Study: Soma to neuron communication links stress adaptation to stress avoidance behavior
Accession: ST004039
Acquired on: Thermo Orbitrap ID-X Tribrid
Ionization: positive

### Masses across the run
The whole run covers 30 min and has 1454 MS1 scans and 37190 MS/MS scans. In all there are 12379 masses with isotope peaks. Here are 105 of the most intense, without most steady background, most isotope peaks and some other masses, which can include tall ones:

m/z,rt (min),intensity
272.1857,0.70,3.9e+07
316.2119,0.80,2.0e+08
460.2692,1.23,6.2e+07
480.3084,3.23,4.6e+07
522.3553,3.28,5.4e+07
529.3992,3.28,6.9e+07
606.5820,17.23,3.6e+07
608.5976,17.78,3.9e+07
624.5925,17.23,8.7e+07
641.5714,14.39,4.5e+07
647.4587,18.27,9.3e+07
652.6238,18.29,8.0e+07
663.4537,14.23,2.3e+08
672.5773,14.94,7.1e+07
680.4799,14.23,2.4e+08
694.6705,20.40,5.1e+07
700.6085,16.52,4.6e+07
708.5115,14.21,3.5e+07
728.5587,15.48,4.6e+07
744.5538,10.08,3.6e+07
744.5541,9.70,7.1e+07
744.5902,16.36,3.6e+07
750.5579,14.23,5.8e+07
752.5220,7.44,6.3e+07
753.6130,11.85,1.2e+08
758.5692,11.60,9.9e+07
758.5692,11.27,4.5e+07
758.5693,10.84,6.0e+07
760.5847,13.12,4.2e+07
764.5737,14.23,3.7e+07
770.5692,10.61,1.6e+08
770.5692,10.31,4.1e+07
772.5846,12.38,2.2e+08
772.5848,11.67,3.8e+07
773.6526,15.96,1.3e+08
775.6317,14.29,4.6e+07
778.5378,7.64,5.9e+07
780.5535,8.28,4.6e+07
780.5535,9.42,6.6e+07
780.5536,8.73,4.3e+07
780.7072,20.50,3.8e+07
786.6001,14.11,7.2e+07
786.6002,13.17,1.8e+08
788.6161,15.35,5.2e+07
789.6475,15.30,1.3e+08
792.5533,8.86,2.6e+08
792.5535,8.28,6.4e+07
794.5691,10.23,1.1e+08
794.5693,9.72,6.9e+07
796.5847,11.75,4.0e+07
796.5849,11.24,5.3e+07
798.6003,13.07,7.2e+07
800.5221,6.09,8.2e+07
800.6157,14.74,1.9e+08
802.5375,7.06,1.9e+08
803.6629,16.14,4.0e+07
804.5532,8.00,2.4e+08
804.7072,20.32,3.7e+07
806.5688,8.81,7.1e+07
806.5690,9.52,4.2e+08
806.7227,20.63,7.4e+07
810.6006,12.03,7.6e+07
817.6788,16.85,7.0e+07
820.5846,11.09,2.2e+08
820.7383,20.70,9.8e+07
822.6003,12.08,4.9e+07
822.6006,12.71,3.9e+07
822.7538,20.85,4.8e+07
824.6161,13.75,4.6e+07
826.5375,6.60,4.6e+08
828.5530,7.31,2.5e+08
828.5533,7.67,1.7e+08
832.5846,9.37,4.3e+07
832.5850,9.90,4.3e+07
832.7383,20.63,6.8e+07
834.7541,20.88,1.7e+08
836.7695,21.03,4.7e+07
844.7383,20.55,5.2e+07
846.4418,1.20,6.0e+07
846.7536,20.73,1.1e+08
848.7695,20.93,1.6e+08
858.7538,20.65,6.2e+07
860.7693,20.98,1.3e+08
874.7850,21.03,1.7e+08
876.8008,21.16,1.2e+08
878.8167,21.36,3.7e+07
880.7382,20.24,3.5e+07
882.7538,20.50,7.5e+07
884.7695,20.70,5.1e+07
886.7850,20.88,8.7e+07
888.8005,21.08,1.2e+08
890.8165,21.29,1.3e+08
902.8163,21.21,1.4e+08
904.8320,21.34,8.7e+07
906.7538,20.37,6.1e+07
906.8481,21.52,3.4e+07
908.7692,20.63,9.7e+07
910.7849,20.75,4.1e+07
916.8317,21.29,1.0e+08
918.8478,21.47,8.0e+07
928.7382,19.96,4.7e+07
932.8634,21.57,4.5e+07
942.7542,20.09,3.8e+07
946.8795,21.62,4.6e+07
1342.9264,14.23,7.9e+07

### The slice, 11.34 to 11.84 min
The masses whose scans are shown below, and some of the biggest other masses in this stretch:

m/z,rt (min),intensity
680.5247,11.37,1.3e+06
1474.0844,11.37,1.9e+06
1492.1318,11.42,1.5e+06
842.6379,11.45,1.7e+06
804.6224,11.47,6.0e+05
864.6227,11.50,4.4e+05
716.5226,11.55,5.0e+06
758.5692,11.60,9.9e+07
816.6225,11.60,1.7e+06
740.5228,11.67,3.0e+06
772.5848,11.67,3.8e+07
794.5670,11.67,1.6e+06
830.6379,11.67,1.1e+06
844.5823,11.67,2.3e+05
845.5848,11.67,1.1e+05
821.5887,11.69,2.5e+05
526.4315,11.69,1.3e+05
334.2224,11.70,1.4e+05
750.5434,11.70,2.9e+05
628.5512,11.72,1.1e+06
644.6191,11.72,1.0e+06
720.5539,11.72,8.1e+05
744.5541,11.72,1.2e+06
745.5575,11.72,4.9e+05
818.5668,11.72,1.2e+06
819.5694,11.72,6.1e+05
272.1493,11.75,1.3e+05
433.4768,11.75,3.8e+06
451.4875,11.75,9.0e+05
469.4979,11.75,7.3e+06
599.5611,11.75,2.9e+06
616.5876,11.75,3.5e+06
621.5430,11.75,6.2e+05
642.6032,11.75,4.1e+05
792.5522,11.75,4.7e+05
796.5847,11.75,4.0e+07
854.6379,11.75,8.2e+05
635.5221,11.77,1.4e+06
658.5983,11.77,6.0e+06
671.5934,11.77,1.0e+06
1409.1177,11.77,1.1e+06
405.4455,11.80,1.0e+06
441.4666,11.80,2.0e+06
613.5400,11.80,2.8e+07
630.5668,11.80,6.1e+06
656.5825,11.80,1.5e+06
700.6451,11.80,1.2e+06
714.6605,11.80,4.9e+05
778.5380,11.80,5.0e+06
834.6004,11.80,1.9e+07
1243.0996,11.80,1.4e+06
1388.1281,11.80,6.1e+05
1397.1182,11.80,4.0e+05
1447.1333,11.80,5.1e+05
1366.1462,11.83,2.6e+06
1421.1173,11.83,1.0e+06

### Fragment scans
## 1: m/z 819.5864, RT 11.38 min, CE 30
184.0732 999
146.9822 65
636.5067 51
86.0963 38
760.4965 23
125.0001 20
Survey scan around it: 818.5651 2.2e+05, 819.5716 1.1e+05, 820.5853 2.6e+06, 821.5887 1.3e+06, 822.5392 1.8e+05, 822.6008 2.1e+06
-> Ion formula probably C43H84N2O10P+. This ion alone may not settle the call. (p = 0.67).
Peak assignments:
  184.0732: C5H15NO4P+

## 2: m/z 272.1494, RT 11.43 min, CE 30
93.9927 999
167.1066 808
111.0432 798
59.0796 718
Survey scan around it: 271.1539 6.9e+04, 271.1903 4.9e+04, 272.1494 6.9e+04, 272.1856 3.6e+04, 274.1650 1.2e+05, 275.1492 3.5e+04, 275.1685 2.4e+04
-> Ion formula probably C13H22NO5+. (p = 0.55).
Peak assignments:
  93.9927: C4NO2+
  111.0432: C6H7O2+
  167.1066: C10H15O2+

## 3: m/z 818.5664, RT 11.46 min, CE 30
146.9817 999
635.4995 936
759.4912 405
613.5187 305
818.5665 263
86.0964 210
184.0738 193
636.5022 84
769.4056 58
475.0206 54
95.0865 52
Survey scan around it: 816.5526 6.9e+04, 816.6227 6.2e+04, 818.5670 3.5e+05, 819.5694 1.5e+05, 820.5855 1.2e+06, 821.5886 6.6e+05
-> Ion formula probably C45H82NNaO8P+. (p = 0.61).
Peak assignments:
  86.0964: C5H12N+
  146.9817: C2H5NaO4P+
  613.5187: C40H69O4+
  759.4912: C42H73NaO8P+ (loss of C3H9N)
  818.5665: C45H82NNaO8P+ precursor

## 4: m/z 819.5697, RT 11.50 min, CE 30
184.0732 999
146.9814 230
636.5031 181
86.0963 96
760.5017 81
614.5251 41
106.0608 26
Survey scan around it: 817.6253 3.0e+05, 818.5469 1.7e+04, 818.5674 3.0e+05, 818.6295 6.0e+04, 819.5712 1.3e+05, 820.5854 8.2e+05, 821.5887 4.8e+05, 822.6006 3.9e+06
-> Ion formula probably C45H82NNaO8P+. The selected precursor is its M+1 isotope peak. (p = 0.78)

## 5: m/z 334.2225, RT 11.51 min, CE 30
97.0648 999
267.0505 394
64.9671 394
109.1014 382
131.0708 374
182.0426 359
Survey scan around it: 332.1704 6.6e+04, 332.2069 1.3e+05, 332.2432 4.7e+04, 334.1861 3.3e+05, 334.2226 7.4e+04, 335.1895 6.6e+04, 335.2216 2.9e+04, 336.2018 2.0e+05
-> Ion formula C16H32NO6+; adduct and structure open. A better scan would help confirm this. (p = 0.91) The spectrum may be mixed.
Peak assignments:
  97.0648: C6H9O+
  109.1014: C8H13+
  131.0708: C6H11O3+

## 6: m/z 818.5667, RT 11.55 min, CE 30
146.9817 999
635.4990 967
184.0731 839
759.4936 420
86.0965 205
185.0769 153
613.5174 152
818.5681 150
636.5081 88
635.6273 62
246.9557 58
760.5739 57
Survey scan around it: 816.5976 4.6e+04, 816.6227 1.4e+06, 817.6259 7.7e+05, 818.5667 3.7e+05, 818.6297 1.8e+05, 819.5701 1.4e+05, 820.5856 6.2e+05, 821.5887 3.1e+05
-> Ion formula probably C45H82NNaO8P+. (p = 0.61). Class: Glycerophospholipids.
Peak assignments:
  86.0965: C5H12N+
  146.9817: C2H5NaO4P+
  636.5081: C36H72NNaO4P+
  759.4936: C42H73NaO8P+ (loss of C3H9N)
  818.5681: C45H82NNaO8P+ precursor

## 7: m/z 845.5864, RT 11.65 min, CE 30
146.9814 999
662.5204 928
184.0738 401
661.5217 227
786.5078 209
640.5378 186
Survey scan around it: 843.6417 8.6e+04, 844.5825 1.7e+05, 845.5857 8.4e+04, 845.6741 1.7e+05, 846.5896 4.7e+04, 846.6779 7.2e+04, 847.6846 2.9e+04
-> Ion formula probably C47H84NNaO8P+. The spectrum may be mixed.

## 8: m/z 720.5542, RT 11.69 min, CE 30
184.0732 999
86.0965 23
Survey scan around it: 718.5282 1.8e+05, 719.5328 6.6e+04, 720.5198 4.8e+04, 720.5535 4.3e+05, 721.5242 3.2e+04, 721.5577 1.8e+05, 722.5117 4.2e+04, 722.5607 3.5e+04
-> Level 3: PC 31:0 | C39H78NO8P | [M+H]+.
Peak assignments:
  184.0732: C5H15NO4P+

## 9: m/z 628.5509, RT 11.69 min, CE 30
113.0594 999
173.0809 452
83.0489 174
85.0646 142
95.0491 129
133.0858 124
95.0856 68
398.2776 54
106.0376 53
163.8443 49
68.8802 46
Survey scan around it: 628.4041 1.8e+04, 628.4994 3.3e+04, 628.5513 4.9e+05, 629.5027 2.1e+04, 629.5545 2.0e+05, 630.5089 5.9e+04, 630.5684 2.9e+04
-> Ion C37H74NO6+, likely [M+NH4]+ of C37H70O6; structure open. (p = 0.84).
Peak assignments:
  83.0489: C5H7O+
  85.0646: C5H9O+
  95.0491: C6H7O+
  95.0856: C7H11+
  113.0594: C6H9O2+
  173.0809: C8H13O4+

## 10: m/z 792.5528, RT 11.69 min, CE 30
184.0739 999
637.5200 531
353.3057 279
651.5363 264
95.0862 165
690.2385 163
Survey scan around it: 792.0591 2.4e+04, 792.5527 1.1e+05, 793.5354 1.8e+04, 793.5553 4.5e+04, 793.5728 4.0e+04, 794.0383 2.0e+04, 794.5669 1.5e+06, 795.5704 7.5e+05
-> Ion formula C43H80NNaO8P+; adduct and structure open. (p = 0.95). Class: Glycerophospholipids. This ion alone may not settle the call.
Peak assignments:
  95.0862: C7H11+
  353.3057: C23H40NNa+•
  637.5200: C38H72NO4P+•

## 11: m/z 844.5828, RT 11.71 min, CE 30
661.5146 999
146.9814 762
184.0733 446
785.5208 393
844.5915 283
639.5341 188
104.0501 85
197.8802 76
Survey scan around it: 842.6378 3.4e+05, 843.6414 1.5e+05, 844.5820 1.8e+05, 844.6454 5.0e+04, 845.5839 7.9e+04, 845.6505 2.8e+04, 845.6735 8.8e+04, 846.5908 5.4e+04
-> Ion C47H84NNaO8P+, likely [M+Na]+ of C47H84NO8P; structure open. (p = 0.93).
Peak assignments:
  104.0501: C7H6N+
  146.9814: C2H5NaO4P+
  639.5341: C42H71O4+

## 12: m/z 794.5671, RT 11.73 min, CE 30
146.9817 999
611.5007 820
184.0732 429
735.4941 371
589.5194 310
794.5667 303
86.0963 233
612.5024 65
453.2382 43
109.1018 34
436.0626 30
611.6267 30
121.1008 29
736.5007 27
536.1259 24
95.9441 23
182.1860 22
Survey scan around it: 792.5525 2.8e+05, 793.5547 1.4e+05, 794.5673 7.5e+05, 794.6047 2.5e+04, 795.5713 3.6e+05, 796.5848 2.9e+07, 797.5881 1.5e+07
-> Ion formula probably C43H82NNaO8P+. (p = 0.67). Class: Glycerophospholipids.
Peak assignments:
  86.0963: C5H12N+
  146.9817: C2H5NaO4P+
  453.2382: C22H39NaO6P+
  589.5194: C38H69O4+
  735.4941: C40H73NaO8P+ (loss of C3H9N)
  794.5667: C43H82NNaO8P+ precursor

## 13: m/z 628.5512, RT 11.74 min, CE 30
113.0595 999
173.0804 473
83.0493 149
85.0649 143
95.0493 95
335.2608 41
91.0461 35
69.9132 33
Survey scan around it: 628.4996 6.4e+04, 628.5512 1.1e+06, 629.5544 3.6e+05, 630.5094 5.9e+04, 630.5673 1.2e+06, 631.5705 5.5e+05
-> Ion C37H74NO6+, likely [M+NH4]+ of C37H70O6; structure open. (p = 0.84).
Peak assignments:
  83.0493: C5H7O+
  85.0649: C5H9O+
  95.0493: C6H7O+
  113.0595: C6H9O2+
  173.0804: C8H13O4+

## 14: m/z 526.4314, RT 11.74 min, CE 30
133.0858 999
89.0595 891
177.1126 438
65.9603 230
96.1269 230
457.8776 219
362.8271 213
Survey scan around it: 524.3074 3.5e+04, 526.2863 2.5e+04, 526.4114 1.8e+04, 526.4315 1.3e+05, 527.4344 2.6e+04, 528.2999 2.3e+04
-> Ion C27H60NO8+, likely [M+NH4]+ of C27H56O8; structure open. (p = 0.91).
Possible structures for C27H56O8 [M+NH4]+ (probability):
  CCCCCCCCCCCCCOCCOCCOCCOCCOCCOCCOCCO 19%
  CCCCCCCCCCCC(C)OCCOCCOCCOCCOCCOCCOCCO (in silico) 10%
  not listed 71%

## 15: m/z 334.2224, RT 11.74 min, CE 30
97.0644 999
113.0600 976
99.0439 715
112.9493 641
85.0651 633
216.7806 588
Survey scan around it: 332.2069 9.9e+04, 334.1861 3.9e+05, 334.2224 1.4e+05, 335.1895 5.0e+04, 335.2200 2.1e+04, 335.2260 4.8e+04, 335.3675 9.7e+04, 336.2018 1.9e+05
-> Ion formula probably C16H32NO6+. (p = 0.80) The spectrum may be mixed.
Possible structures for C16H28O6 [M+NH4]+ (probability):
  CC(C)OC(=O)C=CCCC(C)OC1OC(C)C(O)CC1O 10%
  not listed 90%
Peak assignments:
  85.0651: C5H9O+
  97.0644: C6H9O+
  99.0439: C5H7O2+
  113.0600: C6H9O2+

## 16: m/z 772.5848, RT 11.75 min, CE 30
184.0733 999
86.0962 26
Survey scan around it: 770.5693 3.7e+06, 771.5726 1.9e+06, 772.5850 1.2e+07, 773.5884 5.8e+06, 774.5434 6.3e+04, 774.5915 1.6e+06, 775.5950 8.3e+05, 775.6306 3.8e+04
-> Ion formula C43H83NO8P+; adduct and structure open. (p = 1.00).
Peak assignments:
  184.0733: C5H15NO4P+

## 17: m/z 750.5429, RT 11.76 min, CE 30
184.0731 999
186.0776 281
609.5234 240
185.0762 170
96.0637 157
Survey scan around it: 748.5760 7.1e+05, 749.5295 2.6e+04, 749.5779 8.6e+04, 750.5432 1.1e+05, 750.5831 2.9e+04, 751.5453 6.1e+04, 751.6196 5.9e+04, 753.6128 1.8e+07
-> Ion formula C43H77NO7P+; adduct and structure open. (p = 0.91).
Peak assignments:
  184.0731: C5H15NO4P+
  609.5234: C41H69O3+

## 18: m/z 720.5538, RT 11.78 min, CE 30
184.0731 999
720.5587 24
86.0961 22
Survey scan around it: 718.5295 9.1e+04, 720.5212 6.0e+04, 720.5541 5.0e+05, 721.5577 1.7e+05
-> Ion formula C39H79NO8P+; adduct and structure open. (p = 1.00). Class: Glycerophospholipids.
Peak assignments:
  184.0731: C5H15NO4P+
  720.5587: C39H79NO8P+ precursor

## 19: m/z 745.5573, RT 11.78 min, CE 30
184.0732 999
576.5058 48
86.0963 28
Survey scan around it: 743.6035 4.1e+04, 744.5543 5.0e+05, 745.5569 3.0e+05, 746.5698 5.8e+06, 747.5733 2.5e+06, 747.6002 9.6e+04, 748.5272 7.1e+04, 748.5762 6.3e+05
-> [M+H]+ of C41H78NO8P; a weak lead is CCCCCCC=CCCCCCCCC(=O)OCC(COP(=O)(O)OCCN(C)C)OC(=O)CCCCCCCCC=CCCCCCCC or something close to it. The selected precursor is its M+1 isotope peak. (p = 0.52)

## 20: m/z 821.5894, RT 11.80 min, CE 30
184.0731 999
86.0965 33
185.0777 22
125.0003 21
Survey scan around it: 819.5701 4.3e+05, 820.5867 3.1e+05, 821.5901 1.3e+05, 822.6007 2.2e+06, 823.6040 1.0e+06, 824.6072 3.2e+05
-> Ion formula probably C47H83NO8P+.

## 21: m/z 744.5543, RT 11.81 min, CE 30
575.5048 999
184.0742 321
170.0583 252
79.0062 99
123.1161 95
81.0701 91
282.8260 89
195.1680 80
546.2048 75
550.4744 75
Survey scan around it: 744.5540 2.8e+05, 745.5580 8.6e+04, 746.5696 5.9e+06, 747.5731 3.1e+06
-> Ion formula probably C41H79NO8P+. A better scan would help confirm this. (p = 0.71).
Peak assignments:
  81.0701: C6H9+
  123.1161: C9H15+
  170.0583: C4H13NO4P+
  575.5048: C40H65NO+•

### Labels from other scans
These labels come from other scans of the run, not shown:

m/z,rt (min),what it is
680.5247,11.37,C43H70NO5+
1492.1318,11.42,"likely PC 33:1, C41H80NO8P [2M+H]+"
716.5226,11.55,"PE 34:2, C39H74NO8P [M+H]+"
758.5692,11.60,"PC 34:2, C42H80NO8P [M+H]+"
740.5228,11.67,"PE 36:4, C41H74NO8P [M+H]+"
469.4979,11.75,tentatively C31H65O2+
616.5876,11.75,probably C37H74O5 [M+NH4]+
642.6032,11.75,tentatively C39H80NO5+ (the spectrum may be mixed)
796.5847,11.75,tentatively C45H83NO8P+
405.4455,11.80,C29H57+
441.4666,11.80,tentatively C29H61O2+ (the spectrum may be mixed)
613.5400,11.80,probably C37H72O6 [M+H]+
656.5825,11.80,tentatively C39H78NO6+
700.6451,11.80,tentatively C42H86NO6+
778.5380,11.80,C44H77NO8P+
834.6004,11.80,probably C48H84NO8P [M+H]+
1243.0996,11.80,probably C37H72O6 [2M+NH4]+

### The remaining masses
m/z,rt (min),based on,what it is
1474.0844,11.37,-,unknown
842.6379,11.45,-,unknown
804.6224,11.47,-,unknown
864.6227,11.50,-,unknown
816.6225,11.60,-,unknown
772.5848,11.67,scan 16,C43H83NO8P+
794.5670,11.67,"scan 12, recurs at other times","tentatively C43H82NNaO8P+ (perhaps background, or a peak's tail)"
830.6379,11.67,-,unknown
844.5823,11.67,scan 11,probably C47H84NO8P [M+Na]+
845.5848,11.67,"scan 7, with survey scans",probably an isotope peak of 844.5823
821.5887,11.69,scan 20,perhaps an isotope peak of C47H83NO8P+
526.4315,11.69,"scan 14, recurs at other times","probably C27H56O8 [M+NH4]+ (perhaps background, or a peak's tail)"
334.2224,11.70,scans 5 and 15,probably C16H32NO6+ (the spectrum may be mixed)
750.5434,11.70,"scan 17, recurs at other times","C43H77NO7P+ (perhaps background, or a peak's tail)"
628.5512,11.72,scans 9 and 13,probably C37H70O6 [M+NH4]+
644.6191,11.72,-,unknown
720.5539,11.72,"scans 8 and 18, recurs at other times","PC 31:0, C39H78NO8P [M+H]+ (perhaps background, or a peak's tail)"
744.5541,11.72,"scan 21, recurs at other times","tentatively C41H79NO8P+ (perhaps background, or a peak's tail)"
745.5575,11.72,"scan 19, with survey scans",probably an isotope peak of 744.5541
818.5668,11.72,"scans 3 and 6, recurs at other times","tentatively C45H82NNaO8P+ (perhaps background, or a peak's tail)"
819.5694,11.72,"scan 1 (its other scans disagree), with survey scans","probably an isotope peak of 818.5668, and not the ion that its scan alone suggests"
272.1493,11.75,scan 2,tentatively C13H22NO5+
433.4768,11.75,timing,probably [M+H-2H2O]+ of the molecule that gives 469.4979 (tentatively C31H64O2)
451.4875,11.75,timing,probably [M+H-H2O]+ of the molecule that gives 469.4979 (tentatively C31H64O2)
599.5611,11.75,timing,probably [M+H]+ of the molecule that gives 616.5876 (C37H74O5)
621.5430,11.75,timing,probably [M+Na]+ of the molecule that gives 616.5876 (C37H74O5)
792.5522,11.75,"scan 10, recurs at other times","probably C43H80NNaO8P+ (perhaps background, or a peak's tail)"
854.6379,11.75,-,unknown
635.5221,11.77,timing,probably [M+Na]+ of the molecule that gives 613.5400 (C37H72O6)
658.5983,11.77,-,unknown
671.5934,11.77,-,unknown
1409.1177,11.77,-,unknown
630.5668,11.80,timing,probably [M+NH4]+ of the molecule that gives 613.5400 (C37H72O6)
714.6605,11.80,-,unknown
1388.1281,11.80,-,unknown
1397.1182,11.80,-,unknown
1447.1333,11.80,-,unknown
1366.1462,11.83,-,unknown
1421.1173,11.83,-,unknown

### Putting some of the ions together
- At 11.75 min, 3 masses probably come from one molecule, C37H74O5: 616.5876 [M+NH4]+, 599.5611 [M+H]+ and 621.5430 [M+Na]+.
- At 11.75 min, 3 masses probably come from one molecule, C31H64O2: 469.4979 [M+H]+, 451.4875 [M+H-H2O]+ and 433.4768 [M+H-2H2O]+.
- At 11.80 min, 3 masses probably come from one molecule, C37H72O6: 613.5400 [M+H]+, 635.5221 [M+Na]+ and 630.5668 [M+NH4]+.